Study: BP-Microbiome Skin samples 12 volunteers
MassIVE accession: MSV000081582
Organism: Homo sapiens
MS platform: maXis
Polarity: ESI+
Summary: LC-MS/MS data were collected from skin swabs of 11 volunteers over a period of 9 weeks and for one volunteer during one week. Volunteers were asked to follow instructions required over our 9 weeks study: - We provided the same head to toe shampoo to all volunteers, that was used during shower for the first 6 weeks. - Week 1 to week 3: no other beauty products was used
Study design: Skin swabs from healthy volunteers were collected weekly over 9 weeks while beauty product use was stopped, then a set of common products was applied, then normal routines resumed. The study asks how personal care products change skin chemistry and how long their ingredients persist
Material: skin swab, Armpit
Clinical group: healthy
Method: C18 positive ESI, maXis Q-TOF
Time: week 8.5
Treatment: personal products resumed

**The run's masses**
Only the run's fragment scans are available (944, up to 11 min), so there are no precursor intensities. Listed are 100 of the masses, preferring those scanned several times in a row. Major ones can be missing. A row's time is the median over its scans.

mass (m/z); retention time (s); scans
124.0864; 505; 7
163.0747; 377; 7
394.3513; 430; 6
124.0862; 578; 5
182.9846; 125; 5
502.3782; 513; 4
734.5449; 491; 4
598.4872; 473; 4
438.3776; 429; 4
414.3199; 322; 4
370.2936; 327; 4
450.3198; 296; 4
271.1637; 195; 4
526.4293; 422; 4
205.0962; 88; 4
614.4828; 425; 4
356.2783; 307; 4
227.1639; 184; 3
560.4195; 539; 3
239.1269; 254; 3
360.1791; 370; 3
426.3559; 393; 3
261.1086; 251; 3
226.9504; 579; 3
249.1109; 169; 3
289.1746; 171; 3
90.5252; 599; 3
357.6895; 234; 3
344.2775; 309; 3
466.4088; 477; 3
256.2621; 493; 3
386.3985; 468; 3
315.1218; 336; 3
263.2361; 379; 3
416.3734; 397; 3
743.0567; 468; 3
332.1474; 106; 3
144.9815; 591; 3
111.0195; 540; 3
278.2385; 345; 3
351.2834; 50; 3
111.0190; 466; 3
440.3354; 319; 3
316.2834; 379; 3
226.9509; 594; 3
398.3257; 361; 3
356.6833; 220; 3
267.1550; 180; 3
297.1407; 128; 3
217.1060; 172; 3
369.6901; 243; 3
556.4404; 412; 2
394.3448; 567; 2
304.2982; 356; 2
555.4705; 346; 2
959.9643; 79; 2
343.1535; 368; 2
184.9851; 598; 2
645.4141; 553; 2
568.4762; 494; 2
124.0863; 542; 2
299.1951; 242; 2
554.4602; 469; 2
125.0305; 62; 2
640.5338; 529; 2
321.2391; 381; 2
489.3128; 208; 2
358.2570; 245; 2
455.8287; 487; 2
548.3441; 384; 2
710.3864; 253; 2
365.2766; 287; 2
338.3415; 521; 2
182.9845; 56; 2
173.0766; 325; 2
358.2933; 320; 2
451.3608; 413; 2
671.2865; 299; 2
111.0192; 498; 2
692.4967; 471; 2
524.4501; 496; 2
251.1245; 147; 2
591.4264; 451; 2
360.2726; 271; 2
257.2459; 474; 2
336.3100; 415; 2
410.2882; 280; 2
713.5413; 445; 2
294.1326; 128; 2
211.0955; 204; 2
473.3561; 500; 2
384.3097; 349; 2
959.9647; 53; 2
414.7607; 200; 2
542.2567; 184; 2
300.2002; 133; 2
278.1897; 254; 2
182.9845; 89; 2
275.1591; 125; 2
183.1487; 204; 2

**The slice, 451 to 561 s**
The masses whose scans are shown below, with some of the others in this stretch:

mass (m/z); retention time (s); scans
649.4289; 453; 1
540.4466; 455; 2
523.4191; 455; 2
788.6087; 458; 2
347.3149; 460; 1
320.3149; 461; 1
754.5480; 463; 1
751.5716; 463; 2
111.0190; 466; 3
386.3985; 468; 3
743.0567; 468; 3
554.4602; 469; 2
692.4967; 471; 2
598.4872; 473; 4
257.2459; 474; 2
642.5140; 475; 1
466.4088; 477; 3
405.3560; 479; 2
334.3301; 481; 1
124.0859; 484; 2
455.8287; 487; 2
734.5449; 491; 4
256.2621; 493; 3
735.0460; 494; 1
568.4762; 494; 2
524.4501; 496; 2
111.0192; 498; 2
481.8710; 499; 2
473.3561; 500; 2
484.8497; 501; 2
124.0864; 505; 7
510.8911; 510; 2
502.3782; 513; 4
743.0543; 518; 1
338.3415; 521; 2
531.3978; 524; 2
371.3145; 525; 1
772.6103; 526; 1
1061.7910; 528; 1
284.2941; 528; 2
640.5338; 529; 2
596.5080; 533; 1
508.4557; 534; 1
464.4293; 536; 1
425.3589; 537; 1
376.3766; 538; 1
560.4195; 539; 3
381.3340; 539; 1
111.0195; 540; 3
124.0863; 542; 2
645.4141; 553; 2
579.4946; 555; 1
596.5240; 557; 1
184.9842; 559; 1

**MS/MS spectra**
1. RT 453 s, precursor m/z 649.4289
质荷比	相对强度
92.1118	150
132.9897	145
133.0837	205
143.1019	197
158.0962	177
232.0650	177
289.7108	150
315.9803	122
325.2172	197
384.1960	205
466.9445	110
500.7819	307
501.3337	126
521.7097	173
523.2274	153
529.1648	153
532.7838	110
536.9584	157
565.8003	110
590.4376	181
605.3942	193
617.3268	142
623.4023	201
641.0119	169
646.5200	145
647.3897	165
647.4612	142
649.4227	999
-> Ion formula probably C32H66KO10+. This ion alone may not settle the call. Much of the strong signal is not assigned to this ion.

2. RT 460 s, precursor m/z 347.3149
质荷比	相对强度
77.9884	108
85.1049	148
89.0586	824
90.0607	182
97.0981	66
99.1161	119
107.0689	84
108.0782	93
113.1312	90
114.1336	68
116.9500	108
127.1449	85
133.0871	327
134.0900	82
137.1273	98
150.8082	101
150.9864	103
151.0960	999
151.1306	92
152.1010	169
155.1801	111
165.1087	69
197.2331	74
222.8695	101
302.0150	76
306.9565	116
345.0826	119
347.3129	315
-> C20H43O4+; most likely C20H42O4 as [M+H]+. No structure assigned.
Fragment ions:
- 99.1161 = C7H15+
- 107.0689 = C4H11O3+
- 113.1312 = C8H17+
- 151.0960 = C6H15O4+
- 155.1801 = C11H23+
- 347.3129 = C20H43O4+ (precursor)
Ranked candidates for C20H42O4 [M+H]+:
- 2-[2-(2-tetradecoxyethoxy)ethoxy]ethanol, CCCCCCCCCCCCCCOCCOCCOCCO (0.43)
- 1-[2-[2-(2-hexoxyethoxy)ethoxy]ethoxy]octane, CCCCCCCCOCCOCCOCCOCCCCCC (0.04)
- something else (0.53)

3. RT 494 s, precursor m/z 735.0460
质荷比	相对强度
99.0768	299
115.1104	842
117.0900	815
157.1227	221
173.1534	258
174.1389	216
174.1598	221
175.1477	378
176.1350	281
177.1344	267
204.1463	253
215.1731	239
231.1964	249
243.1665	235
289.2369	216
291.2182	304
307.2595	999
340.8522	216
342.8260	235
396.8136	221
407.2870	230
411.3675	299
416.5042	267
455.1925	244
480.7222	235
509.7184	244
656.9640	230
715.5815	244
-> By mass alone: 174.1598 C8H20N3O+. No confident formula. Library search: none.

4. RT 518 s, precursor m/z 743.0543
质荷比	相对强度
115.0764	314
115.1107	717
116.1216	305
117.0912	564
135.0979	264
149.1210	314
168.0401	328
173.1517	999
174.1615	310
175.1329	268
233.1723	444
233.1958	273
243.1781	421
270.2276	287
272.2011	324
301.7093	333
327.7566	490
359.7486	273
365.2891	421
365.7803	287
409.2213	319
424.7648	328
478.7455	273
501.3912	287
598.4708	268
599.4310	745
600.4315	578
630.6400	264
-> By mass alone: 174.1615 C8H20N3O+, 115.0764 C6H11O2+. No confident formula. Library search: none.

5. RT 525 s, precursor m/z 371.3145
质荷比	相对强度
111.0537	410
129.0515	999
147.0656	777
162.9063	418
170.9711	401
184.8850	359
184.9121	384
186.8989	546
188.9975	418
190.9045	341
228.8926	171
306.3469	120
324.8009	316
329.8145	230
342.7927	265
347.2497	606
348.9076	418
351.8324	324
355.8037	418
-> Ion formula C22H43O4+; adduct and structure open. This scan alone may not settle the call. Much of the strong signal is not assigned to this ion.

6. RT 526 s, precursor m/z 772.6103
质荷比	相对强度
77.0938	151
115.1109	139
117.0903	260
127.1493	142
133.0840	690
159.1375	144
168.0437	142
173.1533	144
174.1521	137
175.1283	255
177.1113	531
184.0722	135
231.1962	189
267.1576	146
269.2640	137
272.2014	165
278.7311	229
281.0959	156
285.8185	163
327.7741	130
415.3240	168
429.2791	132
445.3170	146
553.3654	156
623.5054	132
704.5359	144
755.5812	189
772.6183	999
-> Precursor loses NH3 to 755.5812. By mass alone: 127.1493 C9H19+. No confident formula. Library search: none.

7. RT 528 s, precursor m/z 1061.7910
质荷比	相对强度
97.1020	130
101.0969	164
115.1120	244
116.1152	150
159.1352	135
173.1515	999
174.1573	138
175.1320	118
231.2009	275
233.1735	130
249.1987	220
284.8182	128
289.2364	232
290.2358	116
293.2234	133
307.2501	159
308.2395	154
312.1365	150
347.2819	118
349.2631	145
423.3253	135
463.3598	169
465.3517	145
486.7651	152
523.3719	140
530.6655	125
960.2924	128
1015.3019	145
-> By mass alone: 101.0969 C6H13O+, 97.1020 C7H13+. No confident formula. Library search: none.

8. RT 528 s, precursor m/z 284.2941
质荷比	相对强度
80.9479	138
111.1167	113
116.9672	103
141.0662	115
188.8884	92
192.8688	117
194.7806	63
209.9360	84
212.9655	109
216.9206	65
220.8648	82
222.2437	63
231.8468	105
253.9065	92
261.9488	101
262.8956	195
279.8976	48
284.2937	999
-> Ion formula probably C18H38NO+. This scan alone may not settle the call.

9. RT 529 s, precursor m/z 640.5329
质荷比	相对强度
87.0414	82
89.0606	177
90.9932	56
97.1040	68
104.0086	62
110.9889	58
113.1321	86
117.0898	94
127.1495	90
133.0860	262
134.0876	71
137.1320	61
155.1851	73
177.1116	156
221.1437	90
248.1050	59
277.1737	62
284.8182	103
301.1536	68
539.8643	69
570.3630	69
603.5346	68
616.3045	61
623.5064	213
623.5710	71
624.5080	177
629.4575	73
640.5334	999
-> Ion formula probably C34H74NO9+.

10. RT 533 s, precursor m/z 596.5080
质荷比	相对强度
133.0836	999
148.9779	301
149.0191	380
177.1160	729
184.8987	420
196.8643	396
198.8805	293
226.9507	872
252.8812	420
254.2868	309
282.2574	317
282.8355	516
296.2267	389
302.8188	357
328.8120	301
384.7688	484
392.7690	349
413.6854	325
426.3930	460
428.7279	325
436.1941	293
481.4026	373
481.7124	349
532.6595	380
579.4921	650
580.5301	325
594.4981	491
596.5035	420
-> Ion formula C32H70NO8+; adduct and structure open. This scan alone may not settle the call. Much of the strong signal is not assigned to this ion.

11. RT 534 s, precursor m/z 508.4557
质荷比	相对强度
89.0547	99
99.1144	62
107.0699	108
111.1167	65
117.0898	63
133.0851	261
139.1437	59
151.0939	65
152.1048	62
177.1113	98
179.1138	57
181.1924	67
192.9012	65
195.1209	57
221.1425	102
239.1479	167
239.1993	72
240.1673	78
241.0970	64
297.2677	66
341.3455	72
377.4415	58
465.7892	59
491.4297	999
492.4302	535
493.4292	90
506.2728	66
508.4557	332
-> [M+NH4]+ of C28H58O6; a weak lead is 2-[2-[2-[2-(2-octadecoxyethoxy)ethoxy]ethoxy]ethoxy]ethanol, CCCCCCCCCCCCCCCCCCOCCOCCOCCOCCOCCO or something close to it. This scan alone may not settle the call.
Fragment ions:
- 107.0699 = C4H11O3+
- 111.1167 = C8H15+
- 117.0898 = C6H13O2+
- 195.1209 = C8H19O5+
- 239.1479 = C10H23O6+
- 239.1993 = C15H27O2+
- 491.4297 = C28H59O6+ loss of NH3
- 508.4557 = C28H62NO6+ (precursor)
Ranked candidates for C28H58O6 [M+NH4]+:
- 2-[2-[2-[2-(2-octadecoxyethoxy)ethoxy]ethoxy]ethoxy]ethanol, CCCCCCCCCCCCCCCCCCOCCOCCOCCOCCOCCO (0.40)
- something else (0.60)

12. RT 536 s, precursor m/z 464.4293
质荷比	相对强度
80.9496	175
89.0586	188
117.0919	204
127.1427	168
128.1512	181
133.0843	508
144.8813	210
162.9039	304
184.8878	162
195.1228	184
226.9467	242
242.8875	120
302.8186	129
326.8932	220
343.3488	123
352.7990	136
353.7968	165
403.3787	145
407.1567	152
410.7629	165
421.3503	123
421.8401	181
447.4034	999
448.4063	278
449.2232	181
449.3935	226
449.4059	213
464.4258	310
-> Ion formula probably C26H58NO5+. Much of the strong signal is not assigned to this ion.

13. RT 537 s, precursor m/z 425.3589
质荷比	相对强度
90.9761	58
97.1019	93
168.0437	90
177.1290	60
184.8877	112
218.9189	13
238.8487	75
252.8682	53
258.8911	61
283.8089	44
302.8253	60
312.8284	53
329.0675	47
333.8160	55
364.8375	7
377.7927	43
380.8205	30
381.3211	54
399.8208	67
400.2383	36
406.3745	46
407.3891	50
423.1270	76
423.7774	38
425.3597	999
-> Ion formula C24H50NaO4+; adduct and structure open. This ion alone may not settle the call.

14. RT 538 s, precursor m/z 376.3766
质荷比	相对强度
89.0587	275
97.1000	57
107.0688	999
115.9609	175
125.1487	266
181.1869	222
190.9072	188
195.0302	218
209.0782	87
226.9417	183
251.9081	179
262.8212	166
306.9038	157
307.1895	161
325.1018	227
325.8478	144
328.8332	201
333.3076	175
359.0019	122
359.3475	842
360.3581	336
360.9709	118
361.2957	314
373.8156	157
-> Ion formula C22H50NO3+; adduct and structure open. This scan alone may not settle the call. Much of the strong signal is not assigned to this ion.

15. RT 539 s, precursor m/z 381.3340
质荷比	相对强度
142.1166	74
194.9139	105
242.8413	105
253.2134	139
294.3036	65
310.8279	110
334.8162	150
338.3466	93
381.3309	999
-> Ion formula C22H46NaO3+; adduct and structure open. This ion alone may not settle the call.

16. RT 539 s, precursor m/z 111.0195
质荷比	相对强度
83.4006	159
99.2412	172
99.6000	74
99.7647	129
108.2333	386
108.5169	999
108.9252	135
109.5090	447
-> Ion formula probably C2H8O3P+. This scan alone may not settle the call. Much of the strong signal is not assigned to this ion.

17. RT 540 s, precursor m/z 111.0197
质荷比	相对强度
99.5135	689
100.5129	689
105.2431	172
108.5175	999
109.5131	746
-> Ion formula probably C2H8O3P+. This scan alone may not settle the call. Much of the strong signal is not assigned to this ion.

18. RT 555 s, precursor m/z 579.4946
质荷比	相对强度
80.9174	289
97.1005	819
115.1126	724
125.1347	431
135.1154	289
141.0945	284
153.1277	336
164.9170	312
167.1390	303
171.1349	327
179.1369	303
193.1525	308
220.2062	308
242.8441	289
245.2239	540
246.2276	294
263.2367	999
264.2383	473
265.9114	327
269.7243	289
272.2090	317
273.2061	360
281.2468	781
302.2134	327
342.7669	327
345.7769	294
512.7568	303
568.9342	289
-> Ion formula C36H67O5+; adduct and structure open. This scan alone may not settle the call. Much of the strong signal is not assigned to this ion.

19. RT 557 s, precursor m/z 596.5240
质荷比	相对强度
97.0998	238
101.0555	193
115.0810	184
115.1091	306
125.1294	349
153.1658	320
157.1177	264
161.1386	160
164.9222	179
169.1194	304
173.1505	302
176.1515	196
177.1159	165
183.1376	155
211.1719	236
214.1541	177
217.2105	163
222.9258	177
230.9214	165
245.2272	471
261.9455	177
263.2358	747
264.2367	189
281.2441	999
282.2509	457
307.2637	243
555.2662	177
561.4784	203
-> Ion formula probably C36H70NO5+. Much of the strong signal is not assigned to this ion.

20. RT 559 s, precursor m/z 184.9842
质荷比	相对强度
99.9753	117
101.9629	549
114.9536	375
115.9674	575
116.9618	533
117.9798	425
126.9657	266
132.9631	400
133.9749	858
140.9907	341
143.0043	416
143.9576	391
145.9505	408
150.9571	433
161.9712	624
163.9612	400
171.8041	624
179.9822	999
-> Reads as inorganic or metal-containing ion. This scan alone may not settle the call.

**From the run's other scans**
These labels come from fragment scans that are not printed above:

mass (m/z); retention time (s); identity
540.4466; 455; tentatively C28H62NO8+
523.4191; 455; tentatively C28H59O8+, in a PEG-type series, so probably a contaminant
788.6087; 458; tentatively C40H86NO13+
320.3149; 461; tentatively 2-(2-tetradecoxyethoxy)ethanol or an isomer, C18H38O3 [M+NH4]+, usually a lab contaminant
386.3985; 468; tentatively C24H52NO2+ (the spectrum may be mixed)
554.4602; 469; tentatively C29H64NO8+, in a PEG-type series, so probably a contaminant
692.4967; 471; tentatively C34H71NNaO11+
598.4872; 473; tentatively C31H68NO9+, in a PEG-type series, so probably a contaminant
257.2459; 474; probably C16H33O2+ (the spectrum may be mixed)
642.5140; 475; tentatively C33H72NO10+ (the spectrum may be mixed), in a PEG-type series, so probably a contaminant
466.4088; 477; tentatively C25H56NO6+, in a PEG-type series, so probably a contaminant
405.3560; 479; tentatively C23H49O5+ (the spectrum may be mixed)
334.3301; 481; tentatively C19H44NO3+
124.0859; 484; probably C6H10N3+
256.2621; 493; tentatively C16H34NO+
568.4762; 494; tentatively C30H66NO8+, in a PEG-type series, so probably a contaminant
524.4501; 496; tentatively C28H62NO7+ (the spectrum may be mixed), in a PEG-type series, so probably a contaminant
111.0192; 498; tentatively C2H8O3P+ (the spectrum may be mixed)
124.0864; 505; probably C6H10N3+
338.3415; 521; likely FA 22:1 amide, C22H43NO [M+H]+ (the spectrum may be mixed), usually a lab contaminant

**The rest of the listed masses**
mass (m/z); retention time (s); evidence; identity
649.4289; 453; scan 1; tentatively C32H66KO10+ (the spectrum may be mixed)
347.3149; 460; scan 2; probably C20H42O4 [M+H]+, in a PEG-type series, so probably a contaminant
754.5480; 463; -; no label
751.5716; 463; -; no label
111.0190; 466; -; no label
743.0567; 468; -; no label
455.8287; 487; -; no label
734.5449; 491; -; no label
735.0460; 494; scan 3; no label
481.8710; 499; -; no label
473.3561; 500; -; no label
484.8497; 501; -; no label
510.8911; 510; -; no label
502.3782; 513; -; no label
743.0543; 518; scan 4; no label
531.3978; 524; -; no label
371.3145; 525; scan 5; probably C22H43O4+ (the spectrum may be mixed)
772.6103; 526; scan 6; no label
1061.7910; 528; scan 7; no label
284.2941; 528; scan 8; tentatively C18H38NO+
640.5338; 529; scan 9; tentatively C34H74NO9+
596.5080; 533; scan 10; probably C32H70NO8+ (the spectrum may be mixed)
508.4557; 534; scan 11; tentatively 2-[2-[2-[2-(2-octadecoxyethoxy)ethoxy]ethoxy]ethoxy]ethanol or an isomer, C28H58O6 [M+NH4]+, usually a lab contaminant
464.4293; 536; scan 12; tentatively C26H58NO5+ (the spectrum may be mixed)
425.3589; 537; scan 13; probably C24H50NaO4+
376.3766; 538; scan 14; probably C22H50NO3+ (the spectrum may be mixed)
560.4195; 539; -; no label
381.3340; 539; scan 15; probably C22H46NaO3+
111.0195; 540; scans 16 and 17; tentatively C2H8O3P+ (the spectrum may be mixed)
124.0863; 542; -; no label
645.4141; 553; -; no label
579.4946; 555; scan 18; probably C36H67O5+ (the spectrum may be mixed)
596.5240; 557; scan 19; tentatively C36H70NO5+ (the spectrum may be mixed)
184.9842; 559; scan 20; probably an inorganic or metal-containing ion